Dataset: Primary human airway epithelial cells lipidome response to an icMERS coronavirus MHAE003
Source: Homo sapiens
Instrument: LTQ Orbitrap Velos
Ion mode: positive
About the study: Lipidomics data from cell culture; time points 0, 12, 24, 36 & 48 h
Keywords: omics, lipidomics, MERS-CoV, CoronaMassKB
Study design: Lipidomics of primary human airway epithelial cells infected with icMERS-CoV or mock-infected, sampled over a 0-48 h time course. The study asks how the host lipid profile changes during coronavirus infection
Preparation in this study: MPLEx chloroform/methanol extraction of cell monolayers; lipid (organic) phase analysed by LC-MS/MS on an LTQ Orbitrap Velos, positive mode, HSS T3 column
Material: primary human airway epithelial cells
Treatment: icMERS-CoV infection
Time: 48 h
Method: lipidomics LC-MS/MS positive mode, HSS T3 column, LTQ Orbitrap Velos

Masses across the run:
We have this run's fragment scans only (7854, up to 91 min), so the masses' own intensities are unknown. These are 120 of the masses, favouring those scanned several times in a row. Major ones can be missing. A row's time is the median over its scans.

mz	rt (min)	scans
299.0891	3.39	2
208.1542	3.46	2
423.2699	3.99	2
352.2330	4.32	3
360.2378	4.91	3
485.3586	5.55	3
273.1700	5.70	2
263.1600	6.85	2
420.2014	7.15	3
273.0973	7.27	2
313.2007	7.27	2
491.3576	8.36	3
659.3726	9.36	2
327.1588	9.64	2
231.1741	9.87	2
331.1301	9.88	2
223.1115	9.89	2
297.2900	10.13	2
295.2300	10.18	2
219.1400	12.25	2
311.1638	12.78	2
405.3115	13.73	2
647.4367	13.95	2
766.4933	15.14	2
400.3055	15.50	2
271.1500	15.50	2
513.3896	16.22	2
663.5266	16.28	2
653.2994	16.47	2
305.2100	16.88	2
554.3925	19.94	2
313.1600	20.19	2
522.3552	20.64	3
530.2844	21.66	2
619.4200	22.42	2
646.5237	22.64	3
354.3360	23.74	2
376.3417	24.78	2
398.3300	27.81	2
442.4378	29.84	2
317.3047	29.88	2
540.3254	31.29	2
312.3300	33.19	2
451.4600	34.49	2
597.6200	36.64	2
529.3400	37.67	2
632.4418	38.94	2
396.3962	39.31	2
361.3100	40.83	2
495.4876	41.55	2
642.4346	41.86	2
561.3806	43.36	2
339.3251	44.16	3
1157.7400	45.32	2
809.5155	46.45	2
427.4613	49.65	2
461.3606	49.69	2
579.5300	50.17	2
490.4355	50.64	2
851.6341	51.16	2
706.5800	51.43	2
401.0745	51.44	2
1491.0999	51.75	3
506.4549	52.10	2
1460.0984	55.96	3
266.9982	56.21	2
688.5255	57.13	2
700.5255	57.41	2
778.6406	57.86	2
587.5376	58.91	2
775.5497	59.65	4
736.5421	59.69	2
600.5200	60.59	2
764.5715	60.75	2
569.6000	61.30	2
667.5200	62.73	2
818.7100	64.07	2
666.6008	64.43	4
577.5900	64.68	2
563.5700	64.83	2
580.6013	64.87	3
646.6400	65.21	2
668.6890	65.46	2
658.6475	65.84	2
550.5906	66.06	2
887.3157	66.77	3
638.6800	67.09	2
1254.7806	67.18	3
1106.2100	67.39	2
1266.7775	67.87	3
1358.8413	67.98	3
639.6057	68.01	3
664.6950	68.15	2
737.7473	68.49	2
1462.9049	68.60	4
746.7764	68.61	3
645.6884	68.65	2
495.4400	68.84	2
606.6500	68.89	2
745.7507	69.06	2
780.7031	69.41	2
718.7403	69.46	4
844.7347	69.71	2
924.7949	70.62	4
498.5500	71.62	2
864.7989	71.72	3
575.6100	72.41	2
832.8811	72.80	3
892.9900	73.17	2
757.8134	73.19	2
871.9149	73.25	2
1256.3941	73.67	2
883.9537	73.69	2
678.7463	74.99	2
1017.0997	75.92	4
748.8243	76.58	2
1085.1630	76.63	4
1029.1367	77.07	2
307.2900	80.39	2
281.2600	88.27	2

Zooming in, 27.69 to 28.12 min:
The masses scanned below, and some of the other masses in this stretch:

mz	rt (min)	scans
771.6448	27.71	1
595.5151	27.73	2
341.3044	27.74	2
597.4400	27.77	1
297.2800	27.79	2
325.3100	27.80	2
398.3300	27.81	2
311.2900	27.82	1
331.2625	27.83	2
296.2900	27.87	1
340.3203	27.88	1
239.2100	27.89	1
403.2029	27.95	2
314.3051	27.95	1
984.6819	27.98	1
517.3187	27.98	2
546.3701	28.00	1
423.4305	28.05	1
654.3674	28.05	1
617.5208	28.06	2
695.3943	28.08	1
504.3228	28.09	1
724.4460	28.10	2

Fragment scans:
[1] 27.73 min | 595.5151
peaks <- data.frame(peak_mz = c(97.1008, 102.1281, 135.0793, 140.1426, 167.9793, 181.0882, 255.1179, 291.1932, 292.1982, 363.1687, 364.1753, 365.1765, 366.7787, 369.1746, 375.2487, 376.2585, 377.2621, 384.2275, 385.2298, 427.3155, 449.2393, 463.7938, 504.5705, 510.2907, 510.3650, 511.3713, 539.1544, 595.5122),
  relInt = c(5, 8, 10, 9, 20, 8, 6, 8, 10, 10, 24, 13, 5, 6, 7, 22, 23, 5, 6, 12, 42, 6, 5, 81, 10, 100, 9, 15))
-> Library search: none. Formula: undetermined. Low-mass fragments fit 140.1426 C9H18N+, 102.1281 C6H16N+, 97.1008 C7H13+.

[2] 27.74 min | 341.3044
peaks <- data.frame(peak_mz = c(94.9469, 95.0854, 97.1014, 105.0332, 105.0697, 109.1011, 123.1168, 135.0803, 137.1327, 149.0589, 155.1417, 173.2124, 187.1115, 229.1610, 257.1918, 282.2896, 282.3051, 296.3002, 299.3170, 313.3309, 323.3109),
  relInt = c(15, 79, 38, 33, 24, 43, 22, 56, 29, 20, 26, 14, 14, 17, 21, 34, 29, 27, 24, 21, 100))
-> Best ion formula, uncertain: C21H41O3+.

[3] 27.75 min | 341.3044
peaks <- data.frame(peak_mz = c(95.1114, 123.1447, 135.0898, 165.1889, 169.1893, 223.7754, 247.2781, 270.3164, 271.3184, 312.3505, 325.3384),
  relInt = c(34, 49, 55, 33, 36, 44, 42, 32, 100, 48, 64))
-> The ion is C21H41O3+. This scan alone may not settle the call. Much of the strong signal is not assigned to this ion.

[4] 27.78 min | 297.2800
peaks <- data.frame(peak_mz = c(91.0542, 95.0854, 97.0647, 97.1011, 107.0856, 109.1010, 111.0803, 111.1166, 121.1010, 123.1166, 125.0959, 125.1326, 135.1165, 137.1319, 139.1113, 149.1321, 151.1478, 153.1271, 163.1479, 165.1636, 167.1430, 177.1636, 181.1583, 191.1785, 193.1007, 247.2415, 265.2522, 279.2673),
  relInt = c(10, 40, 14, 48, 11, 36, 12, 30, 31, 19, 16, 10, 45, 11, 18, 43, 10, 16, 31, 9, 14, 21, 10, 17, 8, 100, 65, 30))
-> Ion C19H37O2+, likely [M+H]+ of C19H36O2; structure open. Class: Fatty Acyls.
Peak formulas, by exact mass: 91.0542 C7H7+ | 95.0854 C7H11+ | 97.0647 C6H9O+ | 97.1011 C7H13+ | 107.0856 C8H11+ | 109.1010 C8H13+ | 111.0803 C7H11O+ | 111.1166 C8H15+ | 121.1010 C9H13+ | 123.1166 C9H15+ | 125.0959 C8H13O+ | 125.1326 C9H17+ | 135.1165 C10H15+ | 137.1319 C10H17+ | 139.1113 C9H15O+ | 149.1321 C11H17+ | 151.1478 C11H19+ | 153.1271 C10H17O+ | 163.1479 C12H19+ | 165.1636 C12H21+ | 167.1430 C11H19O+ | 181.1583 C12H21O+ | 247.2415 C18H31+ | 265.2522 C18H33O+ loss of CH4O | 279.2673 C19H35O+ loss of H2O

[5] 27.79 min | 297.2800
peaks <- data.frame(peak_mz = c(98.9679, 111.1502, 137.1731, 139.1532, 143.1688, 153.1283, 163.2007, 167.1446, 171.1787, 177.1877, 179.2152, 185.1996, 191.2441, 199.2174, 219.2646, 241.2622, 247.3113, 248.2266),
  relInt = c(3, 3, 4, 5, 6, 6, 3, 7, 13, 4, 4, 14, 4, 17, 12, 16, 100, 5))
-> The ion is C19H37O2+. This scan alone may not settle the call. Much of the strong signal is not assigned to this ion.

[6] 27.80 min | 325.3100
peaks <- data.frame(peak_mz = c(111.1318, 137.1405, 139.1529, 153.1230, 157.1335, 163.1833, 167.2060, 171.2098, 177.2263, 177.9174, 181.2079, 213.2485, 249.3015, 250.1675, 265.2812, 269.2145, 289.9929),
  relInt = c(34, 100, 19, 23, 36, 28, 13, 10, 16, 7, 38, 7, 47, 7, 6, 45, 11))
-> The ion is C21H41O2+. This scan alone may not settle the call. Much of the strong signal is not assigned to this ion.

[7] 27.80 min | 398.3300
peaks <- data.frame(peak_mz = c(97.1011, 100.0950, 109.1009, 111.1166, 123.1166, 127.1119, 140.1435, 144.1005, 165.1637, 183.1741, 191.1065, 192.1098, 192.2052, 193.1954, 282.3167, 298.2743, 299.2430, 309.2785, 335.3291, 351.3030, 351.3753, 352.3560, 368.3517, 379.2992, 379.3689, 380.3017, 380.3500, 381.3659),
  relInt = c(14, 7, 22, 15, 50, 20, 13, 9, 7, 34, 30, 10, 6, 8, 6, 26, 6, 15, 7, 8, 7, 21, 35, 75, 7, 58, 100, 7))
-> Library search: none. Formula: undetermined. Low-mass fragments fit 165.1637 C12H21+, 140.1435 C9H18N+, 127.1119 C8H15O+, 123.1166 C9H15+, 111.1166 C8H15+, 109.1009 C8H13+, 97.1011 C7H13+.

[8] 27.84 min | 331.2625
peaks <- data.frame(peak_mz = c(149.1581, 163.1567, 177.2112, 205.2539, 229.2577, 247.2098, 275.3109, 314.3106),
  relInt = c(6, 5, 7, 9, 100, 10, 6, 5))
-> The ion is C22H35O2+. This scan alone may not settle the call. Much of the strong signal is not assigned to this ion.

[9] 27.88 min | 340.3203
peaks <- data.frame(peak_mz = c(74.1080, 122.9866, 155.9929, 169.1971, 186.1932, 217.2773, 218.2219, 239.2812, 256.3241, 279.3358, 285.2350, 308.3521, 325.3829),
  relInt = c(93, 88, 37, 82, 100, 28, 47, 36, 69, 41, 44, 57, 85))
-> Best ion formula, uncertain: C21H42NO2+. Much of the strong signal is not assigned to this ion.

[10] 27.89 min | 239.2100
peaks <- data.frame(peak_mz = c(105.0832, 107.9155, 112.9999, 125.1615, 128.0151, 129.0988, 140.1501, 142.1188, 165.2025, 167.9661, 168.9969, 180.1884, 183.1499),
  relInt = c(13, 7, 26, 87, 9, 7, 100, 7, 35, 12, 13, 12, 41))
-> Best ion formula, uncertain: C14H27N2O+. This scan alone may not settle the call. Much of the strong signal is not assigned to this ion.

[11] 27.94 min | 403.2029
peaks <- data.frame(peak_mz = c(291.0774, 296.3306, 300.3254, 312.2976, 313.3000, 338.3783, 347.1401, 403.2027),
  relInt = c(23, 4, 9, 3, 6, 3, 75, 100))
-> Best ion formula, uncertain: C23H32O4P+.
Peak formulas, by exact mass: 291.0774 C15H16O4P+ | 347.1401 C19H24O4P+ loss of C4H8 | 403.2027 C23H32O4P+ (precursor)
Chance of each structure for C23H31O4P [M+H]+: Cc1cc2c(c(C(C)(C)C)c1)OP(=O)(O)Oc1c(cc(C)cc1C(C)(C)C)C2: 0.46 | not listed: 0.54

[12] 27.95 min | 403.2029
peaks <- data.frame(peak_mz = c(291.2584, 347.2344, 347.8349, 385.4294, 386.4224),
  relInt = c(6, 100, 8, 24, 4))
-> Best ion formula, uncertain: C23H32O4P+. This scan alone may not settle the call. Much of the strong signal is not assigned to this ion.

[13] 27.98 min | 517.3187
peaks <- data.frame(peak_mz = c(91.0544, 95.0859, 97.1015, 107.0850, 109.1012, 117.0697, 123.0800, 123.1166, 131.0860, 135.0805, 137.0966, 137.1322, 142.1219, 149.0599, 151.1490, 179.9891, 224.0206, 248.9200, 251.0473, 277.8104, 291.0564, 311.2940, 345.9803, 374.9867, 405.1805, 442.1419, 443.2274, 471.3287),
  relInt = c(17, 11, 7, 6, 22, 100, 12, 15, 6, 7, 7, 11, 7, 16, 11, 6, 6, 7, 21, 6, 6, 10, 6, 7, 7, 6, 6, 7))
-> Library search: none. Formula: undetermined. Low-mass fragments fit 137.1322 C10H17+, 137.0966 C9H13O+, 135.0805 C9H11O+, 131.0860 C10H11+, 123.1166 C9H15+, 117.0697 C9H9+, 109.1012 C8H13+, 107.0850 C8H11+, 97.1015 C7H13+, 95.0859 C7H11+, 91.0544 C7H7+. Possible markers: 91.0544 (benzyl or tropylium).

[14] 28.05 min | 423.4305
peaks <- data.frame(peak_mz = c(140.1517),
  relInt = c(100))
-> Best ion formula, uncertain: C27H55N2O+. This scan alone may not settle the call. Much of the strong signal is not assigned to this ion.

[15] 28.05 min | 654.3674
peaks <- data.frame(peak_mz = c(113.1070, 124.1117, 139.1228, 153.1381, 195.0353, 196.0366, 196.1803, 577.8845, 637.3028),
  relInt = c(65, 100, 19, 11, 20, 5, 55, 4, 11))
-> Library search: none. Formula: undetermined. Low-mass fragments fit 153.1381 C9H17N2+, 139.1228 C8H15N2+, 124.1117 C8H14N+, 113.1070 C6H13N2+.

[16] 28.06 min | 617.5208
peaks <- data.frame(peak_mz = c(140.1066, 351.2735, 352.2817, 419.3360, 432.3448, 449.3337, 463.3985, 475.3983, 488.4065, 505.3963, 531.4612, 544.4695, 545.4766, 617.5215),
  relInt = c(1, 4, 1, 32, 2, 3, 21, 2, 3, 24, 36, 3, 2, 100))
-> Reads as inorganic or metal-containing ion. This scan alone may not settle the call.

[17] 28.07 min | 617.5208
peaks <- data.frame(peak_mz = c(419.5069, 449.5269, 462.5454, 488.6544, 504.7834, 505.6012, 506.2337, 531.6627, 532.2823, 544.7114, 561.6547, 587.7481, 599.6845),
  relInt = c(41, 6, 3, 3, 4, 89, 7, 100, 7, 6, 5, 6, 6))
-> Reads as inorganic or metal-containing ion.

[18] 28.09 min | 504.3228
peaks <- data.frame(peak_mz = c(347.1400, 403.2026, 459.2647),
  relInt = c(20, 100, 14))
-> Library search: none. Tentative formulas, best first: C29H47NO4P+, score 0.18. Precursor loses C2H7N to 459.2647.

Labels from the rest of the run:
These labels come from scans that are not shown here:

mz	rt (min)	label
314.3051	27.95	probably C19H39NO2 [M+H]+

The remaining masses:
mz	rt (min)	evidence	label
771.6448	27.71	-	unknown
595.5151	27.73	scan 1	unknown
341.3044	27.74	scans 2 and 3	tentatively C21H41O3+
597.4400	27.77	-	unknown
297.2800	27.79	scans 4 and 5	probably C19H36O2 [M+H]+
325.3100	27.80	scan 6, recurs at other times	probably C21H41O2+ (the spectrum may be mixed) (perhaps background, or a peak's tail)
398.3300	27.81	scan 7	unknown
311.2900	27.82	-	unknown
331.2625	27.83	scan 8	probably C22H35O2+ (the spectrum may be mixed)
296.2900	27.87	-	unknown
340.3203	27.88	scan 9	tentatively C21H42NO2+ (the spectrum may be mixed)
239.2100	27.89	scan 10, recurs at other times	tentatively C14H27N2O+ (the spectrum may be mixed) (perhaps background, or a peak's tail)
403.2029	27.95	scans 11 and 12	tentatively C23H32O4P+
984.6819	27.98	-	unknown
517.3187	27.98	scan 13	unknown
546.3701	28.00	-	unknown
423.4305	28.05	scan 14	tentatively C27H55N2O+ (the spectrum may be mixed)
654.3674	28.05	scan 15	unknown
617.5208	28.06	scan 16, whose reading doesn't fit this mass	unknown
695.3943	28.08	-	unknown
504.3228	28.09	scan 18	unknown
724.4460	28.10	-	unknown